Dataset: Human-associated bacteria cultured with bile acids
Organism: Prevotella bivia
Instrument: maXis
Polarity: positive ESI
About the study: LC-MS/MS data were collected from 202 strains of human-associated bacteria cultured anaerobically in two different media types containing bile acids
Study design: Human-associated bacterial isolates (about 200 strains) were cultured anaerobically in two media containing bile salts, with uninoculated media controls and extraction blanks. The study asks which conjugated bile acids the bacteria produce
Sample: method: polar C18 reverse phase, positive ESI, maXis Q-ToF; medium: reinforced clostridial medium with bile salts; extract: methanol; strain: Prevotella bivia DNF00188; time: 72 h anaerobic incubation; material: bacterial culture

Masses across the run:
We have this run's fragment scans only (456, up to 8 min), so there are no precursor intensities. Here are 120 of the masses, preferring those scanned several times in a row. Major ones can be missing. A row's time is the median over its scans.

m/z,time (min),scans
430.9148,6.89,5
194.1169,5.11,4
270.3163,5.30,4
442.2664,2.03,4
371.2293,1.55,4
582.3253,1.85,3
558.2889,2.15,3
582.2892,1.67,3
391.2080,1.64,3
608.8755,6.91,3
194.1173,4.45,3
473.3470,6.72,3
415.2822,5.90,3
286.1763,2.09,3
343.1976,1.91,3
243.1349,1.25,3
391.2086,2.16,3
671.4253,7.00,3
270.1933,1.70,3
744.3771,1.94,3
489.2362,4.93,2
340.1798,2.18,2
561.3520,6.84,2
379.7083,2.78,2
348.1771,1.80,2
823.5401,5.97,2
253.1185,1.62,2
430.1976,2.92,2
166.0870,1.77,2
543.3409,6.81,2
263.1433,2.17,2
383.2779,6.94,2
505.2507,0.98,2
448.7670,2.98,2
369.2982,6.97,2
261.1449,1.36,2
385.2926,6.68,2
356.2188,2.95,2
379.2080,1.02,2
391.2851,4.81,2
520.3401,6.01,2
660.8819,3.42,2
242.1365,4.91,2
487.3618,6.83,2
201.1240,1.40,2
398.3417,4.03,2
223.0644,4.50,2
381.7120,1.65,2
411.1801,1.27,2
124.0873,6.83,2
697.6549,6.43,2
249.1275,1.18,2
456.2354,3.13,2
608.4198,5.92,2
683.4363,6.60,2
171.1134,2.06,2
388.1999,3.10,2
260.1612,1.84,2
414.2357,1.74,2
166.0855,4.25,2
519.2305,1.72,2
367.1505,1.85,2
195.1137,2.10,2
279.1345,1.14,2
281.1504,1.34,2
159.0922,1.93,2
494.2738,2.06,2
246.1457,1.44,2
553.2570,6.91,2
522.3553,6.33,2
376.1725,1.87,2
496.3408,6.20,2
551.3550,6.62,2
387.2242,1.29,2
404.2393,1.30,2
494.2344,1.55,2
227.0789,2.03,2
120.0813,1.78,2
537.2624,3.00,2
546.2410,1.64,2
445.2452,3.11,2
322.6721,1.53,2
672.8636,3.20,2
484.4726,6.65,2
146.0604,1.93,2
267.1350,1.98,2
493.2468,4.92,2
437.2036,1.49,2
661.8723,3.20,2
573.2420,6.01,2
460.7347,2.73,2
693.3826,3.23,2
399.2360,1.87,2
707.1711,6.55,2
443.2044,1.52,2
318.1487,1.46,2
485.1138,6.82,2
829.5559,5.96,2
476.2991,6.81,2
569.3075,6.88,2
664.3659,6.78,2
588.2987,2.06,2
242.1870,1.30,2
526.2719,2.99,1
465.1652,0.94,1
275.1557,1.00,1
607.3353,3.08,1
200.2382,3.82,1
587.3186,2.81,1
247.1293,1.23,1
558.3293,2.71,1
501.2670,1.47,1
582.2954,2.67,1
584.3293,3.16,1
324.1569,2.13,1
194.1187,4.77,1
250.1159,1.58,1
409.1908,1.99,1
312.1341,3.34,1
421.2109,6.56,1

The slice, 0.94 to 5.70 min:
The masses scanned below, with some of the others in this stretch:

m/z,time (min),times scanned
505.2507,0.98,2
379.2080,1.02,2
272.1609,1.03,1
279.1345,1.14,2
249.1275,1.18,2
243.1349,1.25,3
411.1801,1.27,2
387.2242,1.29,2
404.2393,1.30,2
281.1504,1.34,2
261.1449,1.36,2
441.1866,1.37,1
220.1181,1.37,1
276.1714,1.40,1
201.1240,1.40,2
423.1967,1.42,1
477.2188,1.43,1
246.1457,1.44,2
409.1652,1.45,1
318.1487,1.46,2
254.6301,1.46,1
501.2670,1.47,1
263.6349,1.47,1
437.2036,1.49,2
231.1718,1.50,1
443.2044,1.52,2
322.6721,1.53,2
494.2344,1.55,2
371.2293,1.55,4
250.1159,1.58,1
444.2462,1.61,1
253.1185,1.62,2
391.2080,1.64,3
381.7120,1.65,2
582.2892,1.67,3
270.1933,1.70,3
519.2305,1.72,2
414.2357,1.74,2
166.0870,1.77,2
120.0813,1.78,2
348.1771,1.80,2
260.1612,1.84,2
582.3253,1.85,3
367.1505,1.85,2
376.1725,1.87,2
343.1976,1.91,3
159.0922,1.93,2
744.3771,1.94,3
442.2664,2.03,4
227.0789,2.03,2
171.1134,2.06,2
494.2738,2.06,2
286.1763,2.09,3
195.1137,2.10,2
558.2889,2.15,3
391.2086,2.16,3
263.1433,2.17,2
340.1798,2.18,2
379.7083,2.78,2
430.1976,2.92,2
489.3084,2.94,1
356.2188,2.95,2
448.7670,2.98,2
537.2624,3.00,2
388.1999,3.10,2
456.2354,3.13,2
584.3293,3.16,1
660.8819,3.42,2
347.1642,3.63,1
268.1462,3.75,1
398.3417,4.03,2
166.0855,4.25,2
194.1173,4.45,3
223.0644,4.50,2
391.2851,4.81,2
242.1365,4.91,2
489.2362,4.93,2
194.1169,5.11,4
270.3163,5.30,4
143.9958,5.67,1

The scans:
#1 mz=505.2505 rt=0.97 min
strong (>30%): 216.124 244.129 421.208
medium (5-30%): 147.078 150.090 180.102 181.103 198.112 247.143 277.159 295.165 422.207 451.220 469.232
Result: Ion C21H37N4O10+, likely [M+H]+ of C21H36N4O10; structure open. Estimated probability 0.90. Likely class: Carboxylic acids and derivatives.
Chance of each structure for C21H36N4O10 [M+H]+:
- CC(C)C(NCC(=O)C(O)C(O)C(O)CO)C(=O)N1CCCC1C(=O)NC(CCC(N)=O)C(=O)O (in silico) (5%)
- CC(C)C(NCC1(O)OCC(O)C(O)C1O)C(=O)N1CCCC1C(=O)NC(CCC(N)=O)C(=O)O (in silico) (5%)
- other (90%)
Peak assignments:
- 150.090 C9H12NO+
- 180.102 C10H14NO2+
- 198.112 C10H16NO3+
- 216.124 C10H18NO4+
- 244.129 C10H18N3O4+
- 247.143 C14H19N2O2+
- 295.165 C15H23N2O4+
- 451.220 C21H31N4O7+ (3 H2O lost)

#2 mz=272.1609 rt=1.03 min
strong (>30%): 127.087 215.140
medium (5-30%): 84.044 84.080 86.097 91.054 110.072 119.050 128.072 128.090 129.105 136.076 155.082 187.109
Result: Ion formula C12H22N3O4+; adduct and structure open. Estimated probability 0.99.
Chance of each structure for C12H21N3O4 [M+H]+:
- Gly-Pro-Val, CC(C)C(NC(=O)C1CCCN1C(=O)CN)C(=O)O (22%)
- other (78%)
Peak assignments:
- 84.044 C4H6NO+
- 84.080 C5H10N+
- 86.097 C5H12N+
- 91.054 C7H7+
- 110.072 C5H8N3+
- 119.050 C8H7O+
- 127.087 C6H11N2O+
- 136.076 C8H10NO+
- 155.082 C7H11N2O2+
- 215.140 C10H19N2O3+ (C2H3NO lost)

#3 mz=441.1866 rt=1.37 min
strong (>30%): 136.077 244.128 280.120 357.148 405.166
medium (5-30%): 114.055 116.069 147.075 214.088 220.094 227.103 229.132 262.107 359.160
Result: Ion C20H29N2O9+, likely [M+H]+ of C20H28N2O9; structure open. Estimated probability 0.89. Likely class: Carboxylic acids and derivatives.
Chance of each structure for C20H28N2O9 [M+H]+:
- O=C(CNC(Cc1ccc(O)cc1)C(=O)N1CCCC1C(=O)O)C(O)C(O)C(O)CO (in silico) (7%)
- O=C(O)C1CCCN1C(=O)C(Cc1ccc(O)cc1)NCC1(O)OC(CO)C(O)C1O (in silico) (6%)
- other (87%)
Peak assignments:
- 114.055 C5H8NO2+
- 136.077 C8H10NO+
- 227.103 C10H15N2O4+
- 229.132 C14H17N2O+
- 262.107 C14H16NO4+
- 280.120 C17H16N2O2+•
- 359.160 C19H23N2O5+
- 405.166 C20H25N2O7+ (2 H2O lost)

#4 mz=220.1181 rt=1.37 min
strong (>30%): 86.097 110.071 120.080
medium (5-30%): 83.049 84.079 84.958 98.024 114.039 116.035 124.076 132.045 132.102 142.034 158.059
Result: Ion formula C9H18NO5+; adduct and structure open. Estimated probability 0.98.
Chance of each structure for C9H17NO5 [M+H]+:
- pantothenic acid, CC(C)(CO)C(O)C(=O)NCCC(=O)O (10%)
- other (90%)
Peak assignments:
- 83.049 C5H7O+
- 86.097 C5H12N+
- 98.024 C4H4NO2+
- 116.035 C4H6NO3+
- 120.080 C8H10N+
- 124.076 C7H10NO+
- 132.045 C8H6NO+
- 132.102 C6H14NO2+ (C3H4O3 lost)

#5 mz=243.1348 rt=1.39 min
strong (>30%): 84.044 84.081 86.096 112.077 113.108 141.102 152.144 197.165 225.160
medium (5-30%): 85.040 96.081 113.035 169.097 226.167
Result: Ion C11H19N2O4+, likely [M+H]+ of C11H18N2O4; structure open. Estimated probability 0.88. Likely class: Carboxylic acids and derivatives.
Peak assignments:
- 84.044 C4H6NO+
- 84.081 C5H10N+
- 85.040 C3H5N2O+
- 86.096 C5H12N+
- 96.081 C6H10N+
- 112.077 C6H10NO+
- 113.035 C4H5N2O2+
- 113.108 C6H13N2+
- 141.102 C7H13N2O+
- 152.144 C10H18N+ (CHNO4 lost)
- 169.097 C8H13N2O2+ (C3H6O2 lost)

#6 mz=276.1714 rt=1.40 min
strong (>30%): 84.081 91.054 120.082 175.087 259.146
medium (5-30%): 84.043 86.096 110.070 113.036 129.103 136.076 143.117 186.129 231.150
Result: Ion formula C15H22N3O2+; adduct and structure open. Estimated probability 1.00. Likely class: Carboxylic acids and derivatives.
Chance of each structure for C15H21N3O2 [M+H]+:
- 3-(4-aminobutyl)-6-benzylpiperazine-2,5-dione, NCCCCC1NC(=O)C(Cc2ccccc2)NC1=O (41%)
- other (59%)
Peak assignments:
- 84.081 C5H10N+
- 86.096 C5H12N+
- 91.054 C7H7+
- 129.103 C6H13N2O+
- 136.076 C8H10NO+
- 143.117 C7H15N2O+
- 175.087 C10H11N2O+
- 186.129 C13H16N+ (C2H6N2O2 lost)
- 231.150 C14H19N2O+ (CH3NO lost)
- 259.146 C15H19N2O2+ (NH3 lost)

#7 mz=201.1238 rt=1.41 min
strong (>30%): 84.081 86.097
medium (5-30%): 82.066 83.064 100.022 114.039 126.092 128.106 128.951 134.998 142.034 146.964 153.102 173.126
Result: Ion formula probably C9H17N2O3+. Estimated probability 0.88. Likely class: Carboxylic acids and derivatives.
Chance of each structure for C9H16N2O3 [M+H]+:
- CC(C)CC1N=C(O)C(CO)N=C1O (6%)
- Cyclo-(Ile-Ser), CCC(C)C1NC(=O)C(CO)NC1=O (4%)
- other (90%)
Peak assignments:
- 82.066 C5H8N+
- 84.081 C5H10N+
- 86.097 C5H12N+
- 128.106 C7H14NO+ (C2H3NO2 lost)
- 153.102 C8H13N2O+ (CH4O2 lost)

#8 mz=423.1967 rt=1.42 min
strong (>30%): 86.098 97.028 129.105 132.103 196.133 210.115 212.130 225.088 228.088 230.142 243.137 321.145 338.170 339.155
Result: Ion C17H31N2O10+, likely [M+H]+ of C17H30N2O10; structure open. A better scan would help confirm this. Estimated probability 0.72.
Peak assignments:
- 97.028 C5H5O2+
- 132.103 C6H14NO2+
- 196.133 C11H18NO2+
- 210.115 C14H14N2+•
- 212.130 C14H16N2+•
- 225.088 C10H13N2O4+
- 228.088 C10H14NO5+
- 230.142 C14H18N2O+•
- 243.137 C16H19O2+
- 321.145 C16H21N2O5+
- 339.155 C16H23N2O6+

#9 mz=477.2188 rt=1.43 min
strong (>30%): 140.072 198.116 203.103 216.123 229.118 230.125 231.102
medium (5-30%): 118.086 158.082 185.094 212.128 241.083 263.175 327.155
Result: Ion C19H33N4O10+, likely [M+H]+ of C19H32N4O10; structure open. A better scan would help confirm this. Estimated probability 0.88.
Peak assignments:
- 118.086 C5H12NO2+
- 158.082 C7H12NO3+
- 185.094 C11H11N3+•
- 203.103 C8H15N2O4+
- 212.128 C11H18NO3+
- 216.123 C10H18NO4+
- 229.118 C10H17N2O4+
- 231.102 C14H15O3+
- 241.083 C10H13N2O5+
- 263.175 C15H23N2O2+
- 327.155 C15H23N2O6+

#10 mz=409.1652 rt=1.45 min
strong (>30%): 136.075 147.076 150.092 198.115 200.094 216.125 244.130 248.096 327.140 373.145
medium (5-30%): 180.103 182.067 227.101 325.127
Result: Mass differences fit 2 H2O to 373.145. By mass alone: 150.092 C9H12NO+, 147.076 C5H11N2O3+. No confident formula. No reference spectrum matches.

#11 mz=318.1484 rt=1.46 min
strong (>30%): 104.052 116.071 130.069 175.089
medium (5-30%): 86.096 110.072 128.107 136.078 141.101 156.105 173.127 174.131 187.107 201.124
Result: Ion formula probably C13H24N3O4S+. Estimated probability 0.68.
Peak assignments:
- 86.096 C5H12N+
- 104.052 C4H10NS+
- 110.072 C5H8N3+
- 116.071 C5H10NO2+
- 128.107 C7H14NO+
- 130.069 C6H12NS+
- 136.078 C5H14NOS+
- 174.131 C9H20NS+
- 187.107 C8H15N2O3+
- 201.124 C9H17N2O3+

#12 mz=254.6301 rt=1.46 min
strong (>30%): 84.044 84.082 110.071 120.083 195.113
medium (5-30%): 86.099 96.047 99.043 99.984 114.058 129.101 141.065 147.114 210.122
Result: No confident formula. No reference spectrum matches.

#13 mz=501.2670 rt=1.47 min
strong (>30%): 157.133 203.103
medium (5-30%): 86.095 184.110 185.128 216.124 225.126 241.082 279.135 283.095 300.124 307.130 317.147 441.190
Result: Ion C21H37N6O8+, likely [M+H]+ of C21H36N6O8; structure open. Estimated probability 0.90. Likely class: Polypeptides.
Peak assignments:
- 86.095 C5H12N+
- 157.133 C8H17N2O+
- 185.128 C9H17N2O2+
- 216.124 C11H14N5+
- 279.135 C14H19N2O4+
- 307.130 C15H19N2O5+

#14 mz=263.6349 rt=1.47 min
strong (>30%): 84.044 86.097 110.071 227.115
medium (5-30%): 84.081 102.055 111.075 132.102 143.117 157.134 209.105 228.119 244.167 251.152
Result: No confident formula. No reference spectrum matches.

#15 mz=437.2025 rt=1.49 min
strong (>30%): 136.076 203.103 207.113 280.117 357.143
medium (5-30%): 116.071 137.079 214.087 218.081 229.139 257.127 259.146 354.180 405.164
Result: Ion C20H29N4O7+, likely [M+H]+ of C20H28N4O7; structure open. Estimated probability 0.78.
Peak assignments:
- 116.071 C5H10NO2+
- 136.076 C8H10NO+
- 203.103 C8H15N2O4+
- 207.113 C11H15N2O2+
- 214.087 C13H12NO2+
- 218.081 C12H12NO3+
- 257.127 C15H17N2O2+
- 259.146 C15H19N2O2+
- 280.117 C14H18NO5+
- 357.143 C19H21N2O5+

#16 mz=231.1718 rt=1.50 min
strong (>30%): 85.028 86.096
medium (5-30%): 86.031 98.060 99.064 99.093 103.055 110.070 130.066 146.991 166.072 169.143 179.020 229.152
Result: Ion C11H23N2O3+, likely [M+H]+ of C11H22N2O3; structure open. Estimated probability 0.75. Likely class: Carboxylic acids and derivatives. A better scan would help confirm this.
Peak assignments:
- 85.028 C4H5O2+
- 86.096 C5H12N+
- 98.060 C5H8NO+
- 103.055 C8H7+

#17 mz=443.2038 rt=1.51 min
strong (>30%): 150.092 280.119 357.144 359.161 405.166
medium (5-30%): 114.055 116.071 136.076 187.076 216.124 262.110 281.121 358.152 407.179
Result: Ion C20H31N2O9+, likely [M+H]+ of C20H30N2O9; structure open. Estimated probability 0.71.
Chance of each structure for C20H30N2O9 [M+H]+:
- CC(C)C(NC(=O)C(Cc1ccc(O)cc1)NCC(=O)C(O)C(O)C(O)CO)C(=O)O (in silico) (6%)
- CC(C)C(NC(=O)C(Cc1ccc(O)cc1)NCC1(O)OC(CO)C(O)C1O)C(=O)O (in silico) (5%)
- other (89%)
Peak assignments:
- 114.055 C5H8NO2+
- 116.071 C5H10NO2+
- 136.076 C8H10NO+
- 150.092 C9H12NO+
- 187.076 C12H11O2+
- 216.124 C13H16N2O+•
- 262.110 C17H14N2O+•
- 280.119 C14H18NO5+
- 357.144 C19H21N2O5+
- 359.161 C19H23N2O5+
- 407.179 C20H27N2O7+ (2 H2O lost)

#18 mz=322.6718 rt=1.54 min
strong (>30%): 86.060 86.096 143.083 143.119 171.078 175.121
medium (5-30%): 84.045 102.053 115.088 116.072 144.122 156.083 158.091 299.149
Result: By mass alone: 86.096 C5H12N+, 86.060 C4H8NO+, 84.045 C4H6NO+. Often a marker: 86.096 (leucine or isoleucine immonium), 84.045 (glutamate or glutamine fragment); isomers are possible. No confident formula. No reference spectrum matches.

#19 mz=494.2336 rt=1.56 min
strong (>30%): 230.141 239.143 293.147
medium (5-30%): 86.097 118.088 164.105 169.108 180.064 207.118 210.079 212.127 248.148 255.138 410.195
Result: Ion C20H36N3O11+, likely [M+H]+ of C20H35N3O11; structure open. A better scan would help confirm this. Estimated probability 0.70.
Peak assignments:
- 86.097 C5H12N+
- 207.118 C16H15+
- 210.079 C13H10N2O+•
- 212.127 C11H18NO3+
- 230.141 C14H18N2O+•
- 239.143 C17H19O+
- 248.148 C11H22NO5+
- 255.138 C17H19O2+

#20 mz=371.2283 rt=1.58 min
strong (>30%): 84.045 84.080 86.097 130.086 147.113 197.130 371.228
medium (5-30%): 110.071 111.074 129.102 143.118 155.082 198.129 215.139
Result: Ion formula C17H31N4O5+; adduct and structure open. A better scan would help confirm this. Estimated probability 0.93.
Peak assignments:
- 84.045 C4H6NO+
- 84.080 C5H10N+
- 86.097 C5H12N+
- 110.071 C5H8N3+
- 129.102 C6H13N2O+
- 130.086 C6H12NO2+
- 143.118 C7H15N2O+
- 147.113 C6H15N2O2+
- 155.082 C7H11N2O2+
- 197.130 C10H17N2O2+
- 198.129 C14H16N+
- 215.139 C10H19N2O3+
- 371.228 C17H31N4O5+ (precursor)

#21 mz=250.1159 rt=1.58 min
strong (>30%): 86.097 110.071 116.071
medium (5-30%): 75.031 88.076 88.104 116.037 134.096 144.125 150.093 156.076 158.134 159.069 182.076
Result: Ion formula C10H17N3NaO3+; adduct and structure open. Estimated probability 0.95. Likely class: Carboxylic acids and derivatives. Another ion of the same compound would help confirm this.
Peak assignments:
- 86.097 C5H12N+
- 88.076 C4H10NO+
- 110.071 C5H8N3+
- 116.037 C7H4N2+•
- 116.071 C5H10NO2+
- 134.096 C9H12N+
- 156.076 C6H10N3O2+ (C4H7NaO lost)
- 159.069 C10H9NO+•

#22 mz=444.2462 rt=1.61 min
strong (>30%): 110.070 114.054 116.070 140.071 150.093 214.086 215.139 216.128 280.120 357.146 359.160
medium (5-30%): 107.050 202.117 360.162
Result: Ion formula probably C19H34N5O7+. Estimated probability 0.52.
Peak assignments:
- 116.070 C5H10NO2+
- 140.071 C7H10NO2+
- 202.117 C8H16N3O3+
- 214.086 C13H12NO2+
- 215.139 C10H19N2O3+
- 280.120 C17H16N2O2+•

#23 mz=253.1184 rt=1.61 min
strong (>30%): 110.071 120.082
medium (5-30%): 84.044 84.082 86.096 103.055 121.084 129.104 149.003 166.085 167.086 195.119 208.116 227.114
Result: Tentatively Ser-phe, NC(CO)C(=O)NC(Cc1ccccc1)C(=O)O or a related isomer (C12H16N2O4, [M+H]+). Estimated probability 0.58. Likely class: Carboxylic acids and derivatives.
Chance of each structure for C12H16N2O4 [M+H]+:
- Ser-phe, NC(CO)C(=O)NC(Cc1ccccc1)C(=O)O (10%)
- H-Phe-Ser-OH, NC(Cc1ccccc1)C(=O)NC(CO)C(=O)O (6%)
- other (84%)
Peak assignments:
- 84.044 C4H6NO+
- 86.096 C5H12N+
- 103.055 C8H7+
- 120.082 C8H10N+

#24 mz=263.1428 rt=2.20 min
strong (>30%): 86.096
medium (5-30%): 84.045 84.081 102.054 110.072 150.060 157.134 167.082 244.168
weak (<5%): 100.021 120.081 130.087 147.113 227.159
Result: C11H22N2O3S, [M+H]+: H-Ile-Met-OH or an isomer (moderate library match). CCC(C)C(N)C(=O)NC(CCSC)C(=O)O. Compound class: Organic acids and derivatives / Carboxylic acids and derivatives.
Peak assignments:
- 84.045 C4H6NO+
- 84.081 C5H10N+
- 86.096 C5H12N+
- 120.081 C8H10N+
- 130.087 C6H12NO2+
- 147.113 C6H15N2O2+

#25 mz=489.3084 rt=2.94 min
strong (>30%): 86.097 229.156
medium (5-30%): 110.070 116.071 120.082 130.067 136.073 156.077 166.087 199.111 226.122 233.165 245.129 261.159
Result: Ion C26H41N4O5+, likely [M+H]+ of C26H40N4O5; structure open. A better scan would help confirm this. Estimated probability 0.87.
Peak assignments:
- 86.097 C5H12N+
- 116.071 C5H10NO2+
- 156.077 C6H10N3O2+
- 166.087 C9H12NO2+
- 226.122 C15H16NO+
- 229.156 C11H21N2O3+
- 233.165 C14H21N2O+
- 245.129 C14H17N2O2+
- 261.159 C15H21N2O2+

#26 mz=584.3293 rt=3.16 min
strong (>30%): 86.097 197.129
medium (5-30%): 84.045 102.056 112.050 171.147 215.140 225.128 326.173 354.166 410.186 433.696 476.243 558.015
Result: Ion formula probably C27H46N5O9+. Estimated probability 0.62.
Peak assignments:
- 86.097 C5H12N+
- 112.050 C4H6N3O+
- 197.129 C10H17N2O2+
- 215.140 C10H19N2O3+
- 225.128 C16H17O+
- 354.166 C16H24N3O6+
- 410.186 C14H28N5O9+

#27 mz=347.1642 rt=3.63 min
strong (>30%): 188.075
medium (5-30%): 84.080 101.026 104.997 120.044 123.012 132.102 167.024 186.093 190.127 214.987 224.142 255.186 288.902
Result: By mass alone: 132.102 C6H14NO2+, 84.080 C5H10N+. Often a marker: 84.080 (lysine or pipecolate immonium); isomers are possible. No confident formula. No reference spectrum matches.

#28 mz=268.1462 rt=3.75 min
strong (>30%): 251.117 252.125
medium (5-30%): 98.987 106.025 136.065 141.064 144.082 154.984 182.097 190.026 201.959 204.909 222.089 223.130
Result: Ion formula probably C16H18N3O+. A better scan would help confirm this. Estimated probability 0.78.
Peak assignments:
- 182.097 C13H12N+ (C3H6N2O lost)
- 251.117 C16H15N2O+ (NH3 lost)
- 252.125 C16H16N2O+•

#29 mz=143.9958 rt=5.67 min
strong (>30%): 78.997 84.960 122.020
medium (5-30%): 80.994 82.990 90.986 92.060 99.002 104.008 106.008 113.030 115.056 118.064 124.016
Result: No confident formula. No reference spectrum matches.

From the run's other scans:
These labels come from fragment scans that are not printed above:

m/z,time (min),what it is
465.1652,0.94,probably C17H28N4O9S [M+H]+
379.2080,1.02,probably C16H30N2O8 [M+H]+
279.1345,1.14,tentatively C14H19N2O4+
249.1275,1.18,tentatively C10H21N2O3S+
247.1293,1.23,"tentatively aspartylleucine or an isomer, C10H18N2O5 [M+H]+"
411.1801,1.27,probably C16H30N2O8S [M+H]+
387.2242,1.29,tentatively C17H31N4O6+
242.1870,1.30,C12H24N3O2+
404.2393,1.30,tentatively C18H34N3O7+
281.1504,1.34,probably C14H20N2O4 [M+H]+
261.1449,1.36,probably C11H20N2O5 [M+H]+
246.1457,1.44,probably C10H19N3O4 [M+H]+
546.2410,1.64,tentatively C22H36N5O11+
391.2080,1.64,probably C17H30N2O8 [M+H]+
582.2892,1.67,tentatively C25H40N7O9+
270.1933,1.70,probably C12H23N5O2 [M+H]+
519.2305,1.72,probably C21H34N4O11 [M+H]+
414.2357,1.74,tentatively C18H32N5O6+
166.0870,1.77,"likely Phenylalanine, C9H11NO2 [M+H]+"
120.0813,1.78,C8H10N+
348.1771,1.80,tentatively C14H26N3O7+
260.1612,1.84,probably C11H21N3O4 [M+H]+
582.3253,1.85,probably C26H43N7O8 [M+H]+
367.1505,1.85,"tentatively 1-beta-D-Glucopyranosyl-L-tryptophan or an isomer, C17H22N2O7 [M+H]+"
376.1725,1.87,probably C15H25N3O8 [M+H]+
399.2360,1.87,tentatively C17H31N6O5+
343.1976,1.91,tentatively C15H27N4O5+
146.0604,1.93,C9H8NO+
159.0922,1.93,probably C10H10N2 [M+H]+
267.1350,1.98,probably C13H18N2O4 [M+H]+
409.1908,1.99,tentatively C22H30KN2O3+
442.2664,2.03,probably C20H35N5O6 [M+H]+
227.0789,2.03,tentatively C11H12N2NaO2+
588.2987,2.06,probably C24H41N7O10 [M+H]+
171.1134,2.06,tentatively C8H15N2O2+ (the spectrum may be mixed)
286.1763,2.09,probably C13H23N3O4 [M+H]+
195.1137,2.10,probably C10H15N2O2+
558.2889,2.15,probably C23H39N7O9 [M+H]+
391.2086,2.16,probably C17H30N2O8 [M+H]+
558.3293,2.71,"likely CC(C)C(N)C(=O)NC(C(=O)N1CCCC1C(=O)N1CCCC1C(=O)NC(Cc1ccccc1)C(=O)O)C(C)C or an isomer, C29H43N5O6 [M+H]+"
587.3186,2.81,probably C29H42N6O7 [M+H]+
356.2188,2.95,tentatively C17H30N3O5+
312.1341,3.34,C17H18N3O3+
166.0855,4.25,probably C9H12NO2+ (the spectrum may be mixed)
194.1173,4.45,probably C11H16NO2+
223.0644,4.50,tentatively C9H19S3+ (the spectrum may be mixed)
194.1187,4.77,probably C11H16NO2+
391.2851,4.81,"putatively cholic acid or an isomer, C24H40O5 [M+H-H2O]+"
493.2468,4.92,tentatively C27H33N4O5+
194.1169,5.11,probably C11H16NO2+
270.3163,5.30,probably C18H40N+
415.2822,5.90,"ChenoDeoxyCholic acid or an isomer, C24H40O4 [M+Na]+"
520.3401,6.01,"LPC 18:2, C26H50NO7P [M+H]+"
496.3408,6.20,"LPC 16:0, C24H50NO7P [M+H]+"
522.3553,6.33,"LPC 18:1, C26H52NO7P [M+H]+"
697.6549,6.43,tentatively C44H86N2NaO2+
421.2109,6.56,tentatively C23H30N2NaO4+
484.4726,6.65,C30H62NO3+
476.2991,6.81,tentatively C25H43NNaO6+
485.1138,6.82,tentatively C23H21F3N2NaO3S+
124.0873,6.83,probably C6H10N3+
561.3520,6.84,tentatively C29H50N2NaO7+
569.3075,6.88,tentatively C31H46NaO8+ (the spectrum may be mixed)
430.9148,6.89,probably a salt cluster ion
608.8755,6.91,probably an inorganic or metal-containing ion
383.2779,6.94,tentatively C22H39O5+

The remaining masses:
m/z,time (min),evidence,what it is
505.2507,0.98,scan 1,probably C21H36N4O10 [M+H]+
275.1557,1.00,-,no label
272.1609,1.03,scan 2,C12H22N3O4+
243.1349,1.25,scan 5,probably C11H18N2O4 [M+H]+
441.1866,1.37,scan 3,probably C20H28N2O9 [M+H]+
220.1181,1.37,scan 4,C9H18NO5+
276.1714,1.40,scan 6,C15H22N3O2+
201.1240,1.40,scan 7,tentatively C9H17N2O3+
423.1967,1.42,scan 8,probably C17H30N2O10 [M+H]+
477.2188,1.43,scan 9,probably C19H32N4O10 [M+H]+
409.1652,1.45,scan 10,no label
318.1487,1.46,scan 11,tentatively C13H24N3O4S+
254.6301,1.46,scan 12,no label
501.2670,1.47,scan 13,probably C21H36N6O8 [M+H]+
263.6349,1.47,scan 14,no label
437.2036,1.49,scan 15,probably C20H28N4O7 [M+H]+
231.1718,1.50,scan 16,probably C11H22N2O3 [M+H]+
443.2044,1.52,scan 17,probably C20H30N2O9 [M+H]+
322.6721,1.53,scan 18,no label
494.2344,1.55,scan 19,probably C20H35N3O11 [M+H]+
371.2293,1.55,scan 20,probably C17H31N4O5+
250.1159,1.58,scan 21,probably C10H17N3NaO3+
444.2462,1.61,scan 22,tentatively C19H34N5O7+
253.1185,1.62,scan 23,"tentatively Ser-phe or an isomer, C12H16N2O4 [M+H]+"
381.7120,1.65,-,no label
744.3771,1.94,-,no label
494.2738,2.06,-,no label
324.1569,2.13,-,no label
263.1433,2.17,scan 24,"tentatively H-Ile-Met-OH or an isomer, C11H22N2O3S [M+H]+"
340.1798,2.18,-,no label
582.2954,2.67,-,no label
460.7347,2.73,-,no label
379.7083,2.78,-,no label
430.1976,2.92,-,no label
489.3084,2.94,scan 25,probably C26H40N4O5 [M+H]+
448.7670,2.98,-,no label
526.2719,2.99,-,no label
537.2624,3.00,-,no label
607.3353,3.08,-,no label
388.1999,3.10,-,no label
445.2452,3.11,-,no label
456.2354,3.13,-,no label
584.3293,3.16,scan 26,tentatively C27H46N5O9+
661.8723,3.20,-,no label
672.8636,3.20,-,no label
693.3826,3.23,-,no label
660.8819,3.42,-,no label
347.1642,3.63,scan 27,no label
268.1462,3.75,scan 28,tentatively C16H18N3O+
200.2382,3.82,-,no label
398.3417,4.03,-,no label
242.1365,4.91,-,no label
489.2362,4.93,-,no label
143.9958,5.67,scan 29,no label
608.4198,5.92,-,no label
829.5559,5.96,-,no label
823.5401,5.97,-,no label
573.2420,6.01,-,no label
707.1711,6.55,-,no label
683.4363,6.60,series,"likely an ethoxylated polymer, one of a series 44.026 Da apart in neutral mass"
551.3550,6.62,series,"likely an ethoxylated polymer, one of a series 44.026 Da apart in neutral mass"
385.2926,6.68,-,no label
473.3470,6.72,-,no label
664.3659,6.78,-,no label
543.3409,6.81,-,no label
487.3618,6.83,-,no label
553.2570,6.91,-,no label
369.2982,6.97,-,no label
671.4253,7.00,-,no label